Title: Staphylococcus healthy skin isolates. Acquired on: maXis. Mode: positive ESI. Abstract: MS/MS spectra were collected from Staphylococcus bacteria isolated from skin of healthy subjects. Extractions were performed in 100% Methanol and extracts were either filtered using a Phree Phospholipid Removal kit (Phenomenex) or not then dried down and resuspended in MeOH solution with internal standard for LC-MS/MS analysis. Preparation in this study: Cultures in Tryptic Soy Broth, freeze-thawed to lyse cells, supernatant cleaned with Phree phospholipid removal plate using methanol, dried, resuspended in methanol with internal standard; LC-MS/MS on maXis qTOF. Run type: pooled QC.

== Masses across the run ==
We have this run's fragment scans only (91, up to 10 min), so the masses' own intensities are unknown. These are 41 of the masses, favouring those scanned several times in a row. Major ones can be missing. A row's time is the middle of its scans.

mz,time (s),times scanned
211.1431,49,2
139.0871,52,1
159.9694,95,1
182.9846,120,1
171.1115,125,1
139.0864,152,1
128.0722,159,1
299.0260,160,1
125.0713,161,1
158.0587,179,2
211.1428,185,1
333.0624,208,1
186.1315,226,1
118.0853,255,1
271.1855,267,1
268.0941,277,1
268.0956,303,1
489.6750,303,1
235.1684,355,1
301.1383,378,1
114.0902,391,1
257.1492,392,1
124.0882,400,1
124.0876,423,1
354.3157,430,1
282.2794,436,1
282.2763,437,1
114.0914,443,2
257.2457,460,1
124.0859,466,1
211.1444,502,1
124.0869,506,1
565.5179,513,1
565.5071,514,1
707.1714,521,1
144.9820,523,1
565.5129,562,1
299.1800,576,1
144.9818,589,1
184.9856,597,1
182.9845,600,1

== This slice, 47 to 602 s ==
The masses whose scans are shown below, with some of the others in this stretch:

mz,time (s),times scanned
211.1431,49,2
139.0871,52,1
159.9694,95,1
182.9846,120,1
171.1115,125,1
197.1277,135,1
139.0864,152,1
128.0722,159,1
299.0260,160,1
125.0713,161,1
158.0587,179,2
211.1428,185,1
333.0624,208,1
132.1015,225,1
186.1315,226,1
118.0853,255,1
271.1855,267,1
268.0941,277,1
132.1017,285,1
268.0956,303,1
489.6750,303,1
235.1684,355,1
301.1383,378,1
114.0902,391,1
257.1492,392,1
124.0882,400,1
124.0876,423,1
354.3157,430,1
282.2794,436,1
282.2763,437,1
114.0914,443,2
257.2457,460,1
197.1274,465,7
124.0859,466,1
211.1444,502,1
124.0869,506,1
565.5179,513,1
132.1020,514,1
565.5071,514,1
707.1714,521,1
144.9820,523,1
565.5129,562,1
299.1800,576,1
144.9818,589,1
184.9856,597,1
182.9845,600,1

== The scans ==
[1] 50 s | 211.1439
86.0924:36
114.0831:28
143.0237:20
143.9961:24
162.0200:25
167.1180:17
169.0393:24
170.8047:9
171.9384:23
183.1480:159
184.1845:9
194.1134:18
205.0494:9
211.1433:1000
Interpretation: C11H19N2O2+; most likely C11H18N2O2 as [M+H]+. No structure assigned.

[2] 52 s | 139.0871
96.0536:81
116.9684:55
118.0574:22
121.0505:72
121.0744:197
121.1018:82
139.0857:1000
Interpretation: C7H11N2O+; most likely C7H10N2O as [M+H]+. No structure assigned. This scan alone may not settle the call. Estimated probability 0.82.
Annotated peaks:
139.0857 C7H11N2O+ (precursor)
121.0744 C7H9N2+ (loss of H2O)
Candidates for C7H10N2O [M+H]+, with the chance of each:
3-(2-methyl-1H-imidazol-5-yl)prop-2-en-1-ol, Cc1ncc(C=CCO)[nH]1, p=0.16
(5-ethylpyrimidin-2-yl)methanol, CCc1cnc(CO)nc1, p=0.09
(3-amino-2-methyl-4-pyridinyl)methanol, Cc1nccc(CO)c1N, p=0.06
other, p=0.69

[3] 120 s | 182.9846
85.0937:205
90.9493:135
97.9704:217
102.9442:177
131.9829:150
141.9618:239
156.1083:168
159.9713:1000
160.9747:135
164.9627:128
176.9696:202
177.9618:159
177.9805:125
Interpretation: Reads as inorganic or metal-containing ion. This scan alone may not settle the call. Estimated probability 0.75.

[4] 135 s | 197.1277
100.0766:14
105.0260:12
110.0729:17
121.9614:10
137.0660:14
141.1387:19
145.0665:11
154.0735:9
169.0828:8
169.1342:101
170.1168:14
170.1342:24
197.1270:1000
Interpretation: Tentative composition C10H17N2O2+. Estimated probability 0.74.
Annotated peaks:
197.1270 C10H17N2O2+ (precursor)
170.1168 C9H16NO2+ (loss of HCN)
169.1342 C9H17N2O+ (loss of CO)
141.1387 C8H17N2+ (loss of C2O2)
100.0766 C5H10NO+ (loss of C5H7NO)

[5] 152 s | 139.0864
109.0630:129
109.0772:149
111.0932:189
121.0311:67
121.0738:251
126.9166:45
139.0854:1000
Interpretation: C7H11N2O+; most likely C7H10N2O as [M+H]+. No structure assigned.

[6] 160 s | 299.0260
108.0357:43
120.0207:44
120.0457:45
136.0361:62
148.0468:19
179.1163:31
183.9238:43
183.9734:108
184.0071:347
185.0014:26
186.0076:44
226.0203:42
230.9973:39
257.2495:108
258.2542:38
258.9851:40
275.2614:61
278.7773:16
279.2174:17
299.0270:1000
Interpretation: Tentative composition C10H11N4O3S2+. This scan alone may not settle the call. Estimated probability 0.70.
Annotated peaks:
299.0270 C10H11N4O3S2+ (precursor)
185.0014 C6H5N2O3S+ (loss of C4H6N2S)
184.0071 C7H6NO3S+ (loss of C3H5N3S)
Candidates for C10H10N4O3S2 [M+H]+, with the chance of each:
Cc1nnc(NS(=O)(=O)c2ccc(NC=O)cc2)s1 (in silico), p=0.07
4-[(5-methyl-1,3,4-thiadiazol-2-yl)sulfamoyl]benzamide, Cc1nnc(NS(=O)(=O)c2ccc(C(N)=O)cc2)s1, p=0.03
other, p=0.90

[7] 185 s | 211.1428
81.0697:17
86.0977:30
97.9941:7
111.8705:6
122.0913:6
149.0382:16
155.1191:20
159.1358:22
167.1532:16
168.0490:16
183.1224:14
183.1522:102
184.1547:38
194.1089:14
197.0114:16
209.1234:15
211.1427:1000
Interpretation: Tentative composition C11H19N2O2+. This scan alone may not settle the call.

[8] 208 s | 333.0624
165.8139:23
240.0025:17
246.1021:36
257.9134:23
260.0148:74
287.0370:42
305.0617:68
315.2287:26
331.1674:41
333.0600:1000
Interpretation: The ion is C12H14N4NaO4S+. Another ion of the same compound would help confirm this.

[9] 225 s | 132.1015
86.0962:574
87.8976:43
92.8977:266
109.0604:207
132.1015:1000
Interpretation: C6H14NO2+; most likely C6H13NO2 as [M+H]+. No structure assigned. Estimated probability 0.89. Likely class: Carboxylic acids and derivatives.
Annotated peaks:
132.1015 C6H14NO2+ (precursor)
86.0962 C5H12N+ (loss of CH2O2)
Candidates for C6H13NO2 [M+H]+, with the chance of each:
Isoleucine, CCC(C)C(N)C(=O)O, p=0.27
Leucine, CC(C)CC(N)C(=O)O, p=0.05
other, p=0.68

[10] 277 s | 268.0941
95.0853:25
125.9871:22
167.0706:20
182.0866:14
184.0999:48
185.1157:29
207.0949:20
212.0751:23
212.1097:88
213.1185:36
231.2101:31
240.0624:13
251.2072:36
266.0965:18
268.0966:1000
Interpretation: Tentative composition C16H14NO3+. This scan alone may not settle the call.

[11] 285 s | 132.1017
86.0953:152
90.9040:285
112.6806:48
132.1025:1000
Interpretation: The ion is C6H14NO2+. This scan alone may not settle the call.

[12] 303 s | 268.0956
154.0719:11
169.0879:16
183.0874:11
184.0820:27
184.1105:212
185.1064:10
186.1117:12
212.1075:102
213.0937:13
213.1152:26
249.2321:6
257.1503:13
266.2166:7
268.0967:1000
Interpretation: Tentative composition C16H14NO3+. This scan alone may not settle the call. Estimated probability 0.89.
Annotated peaks:
268.0967 C16H14NO3+ (precursor)
212.1075 C14H14NO+ (loss of C2O2)
184.1105 C13H14N+ (loss of C3O3)

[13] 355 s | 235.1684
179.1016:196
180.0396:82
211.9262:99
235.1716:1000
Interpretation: The ion is C15H23O2+. This scan alone may not settle the call.

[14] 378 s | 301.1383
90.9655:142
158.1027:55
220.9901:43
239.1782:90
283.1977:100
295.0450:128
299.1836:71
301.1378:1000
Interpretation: Tentative composition C16H22NaO4+. This scan alone may not settle the call.

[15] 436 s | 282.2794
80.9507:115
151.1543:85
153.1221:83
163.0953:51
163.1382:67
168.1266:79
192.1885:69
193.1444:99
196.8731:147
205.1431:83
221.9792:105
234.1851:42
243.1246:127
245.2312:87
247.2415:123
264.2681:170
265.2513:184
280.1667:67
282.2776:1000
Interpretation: Tentative composition C18H36NO+.

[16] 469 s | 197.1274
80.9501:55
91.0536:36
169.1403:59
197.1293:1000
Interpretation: Tentative composition C10H17N2O2+.

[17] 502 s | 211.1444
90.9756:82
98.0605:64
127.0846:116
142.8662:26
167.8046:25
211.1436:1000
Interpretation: Tentative composition C11H19N2O2+. This scan alone may not settle the call. Estimated probability 0.87.
Annotated peaks:
211.1436 C11H19N2O2+ (precursor)
127.0846 C6H11N2O+ (loss of C5H8O)
98.0605 C5H8NO+ (loss of C6H11NO)

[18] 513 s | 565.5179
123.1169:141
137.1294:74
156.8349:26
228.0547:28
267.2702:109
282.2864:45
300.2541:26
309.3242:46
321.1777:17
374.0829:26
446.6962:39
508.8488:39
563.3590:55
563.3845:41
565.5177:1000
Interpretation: Tentative composition C36H69O4+.

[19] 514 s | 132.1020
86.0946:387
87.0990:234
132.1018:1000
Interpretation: C6H14NO2+; most likely C6H13NO2 as [M+H]+. No structure assigned. This scan alone may not settle the call. Estimated probability 0.92.
Annotated peaks:
132.1018 C6H14NO2+ (precursor)
86.0946 C5H12N+ (loss of CH2O2)
Candidates for C6H13NO2 [M+H]+, with the chance of each:
Leucine, CC(C)CC(N)C(=O)O, p=0.45
Isoleucine, CCC(C)C(N)C(=O)O, p=0.07
other, p=0.48

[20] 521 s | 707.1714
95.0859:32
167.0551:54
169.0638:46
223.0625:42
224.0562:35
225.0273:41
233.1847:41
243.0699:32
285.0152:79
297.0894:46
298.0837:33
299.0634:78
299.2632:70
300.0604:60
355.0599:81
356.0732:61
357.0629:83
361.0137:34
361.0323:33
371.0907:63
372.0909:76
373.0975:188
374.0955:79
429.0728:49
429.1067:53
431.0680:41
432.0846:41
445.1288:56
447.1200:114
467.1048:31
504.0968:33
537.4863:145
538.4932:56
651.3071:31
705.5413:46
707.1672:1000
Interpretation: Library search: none. No confident formula. Mass differences fit C8H13NO5 to 504.0968. Fragments with one fitting formula: 95.0859 C7H11+.

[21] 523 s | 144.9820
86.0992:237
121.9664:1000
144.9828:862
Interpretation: The ion is C5H2N2NaS+. This scan alone may not settle the call.

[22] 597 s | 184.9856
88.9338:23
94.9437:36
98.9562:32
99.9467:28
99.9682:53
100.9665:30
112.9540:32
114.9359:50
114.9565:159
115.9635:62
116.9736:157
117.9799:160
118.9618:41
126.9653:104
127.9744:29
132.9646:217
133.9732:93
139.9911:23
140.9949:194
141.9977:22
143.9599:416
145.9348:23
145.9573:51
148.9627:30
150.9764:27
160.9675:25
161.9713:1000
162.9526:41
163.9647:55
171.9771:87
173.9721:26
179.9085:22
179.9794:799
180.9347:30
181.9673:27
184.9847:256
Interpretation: Reads as inorganic or metal-containing ion. Estimated probability 0.80.

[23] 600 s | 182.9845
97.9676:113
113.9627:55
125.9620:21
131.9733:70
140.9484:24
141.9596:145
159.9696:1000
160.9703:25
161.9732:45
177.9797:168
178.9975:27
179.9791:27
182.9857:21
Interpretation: Reads as inorganic or metal-containing ion. Estimated probability 0.80.

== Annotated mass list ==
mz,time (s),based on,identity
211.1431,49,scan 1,probably C11H18N2O2 [M+H]+
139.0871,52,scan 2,probably C7H10N2O [M+H]+
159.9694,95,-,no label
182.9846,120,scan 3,probably an inorganic or metal-containing ion
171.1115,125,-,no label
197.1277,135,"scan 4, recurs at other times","tentatively C10H17N2O2+ (perhaps background, or a peak's tail)"
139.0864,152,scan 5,probably C7H10N2O [M+H]+
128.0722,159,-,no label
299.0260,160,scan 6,tentatively C10H11N4O3S2+
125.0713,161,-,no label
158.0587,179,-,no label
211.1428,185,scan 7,tentatively C11H19N2O2+
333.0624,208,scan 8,probably C12H14N4NaO4S+
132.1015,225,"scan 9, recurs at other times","probably C6H13NO2 [M+H]+ (perhaps background, or a peak's tail)"
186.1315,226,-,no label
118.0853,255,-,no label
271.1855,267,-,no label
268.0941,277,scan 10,tentatively C16H14NO3+
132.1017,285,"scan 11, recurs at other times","probably C6H14NO2+ (perhaps background, or a peak's tail)"
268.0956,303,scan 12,tentatively C16H14NO3+
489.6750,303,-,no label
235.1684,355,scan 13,probably C15H23O2+
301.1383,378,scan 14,tentatively C16H22NaO4+
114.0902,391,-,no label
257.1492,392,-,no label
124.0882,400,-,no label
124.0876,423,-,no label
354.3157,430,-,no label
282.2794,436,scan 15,tentatively C18H36NO+
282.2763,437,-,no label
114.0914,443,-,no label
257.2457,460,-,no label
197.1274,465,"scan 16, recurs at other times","tentatively C10H17N2O2+ (perhaps background, or a peak's tail)"
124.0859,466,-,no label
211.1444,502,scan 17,tentatively C11H19N2O2+
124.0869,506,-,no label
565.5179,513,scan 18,tentatively C36H69O4+
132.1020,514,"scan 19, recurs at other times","probably C6H13NO2 [M+H]+ (perhaps background, or a peak's tail)"
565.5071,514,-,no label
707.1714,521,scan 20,no label
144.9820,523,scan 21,probably C5H2N2NaS+
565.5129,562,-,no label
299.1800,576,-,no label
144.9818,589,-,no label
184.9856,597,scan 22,probably an inorganic or metal-containing ion
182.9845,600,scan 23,probably an inorganic or metal-containing ion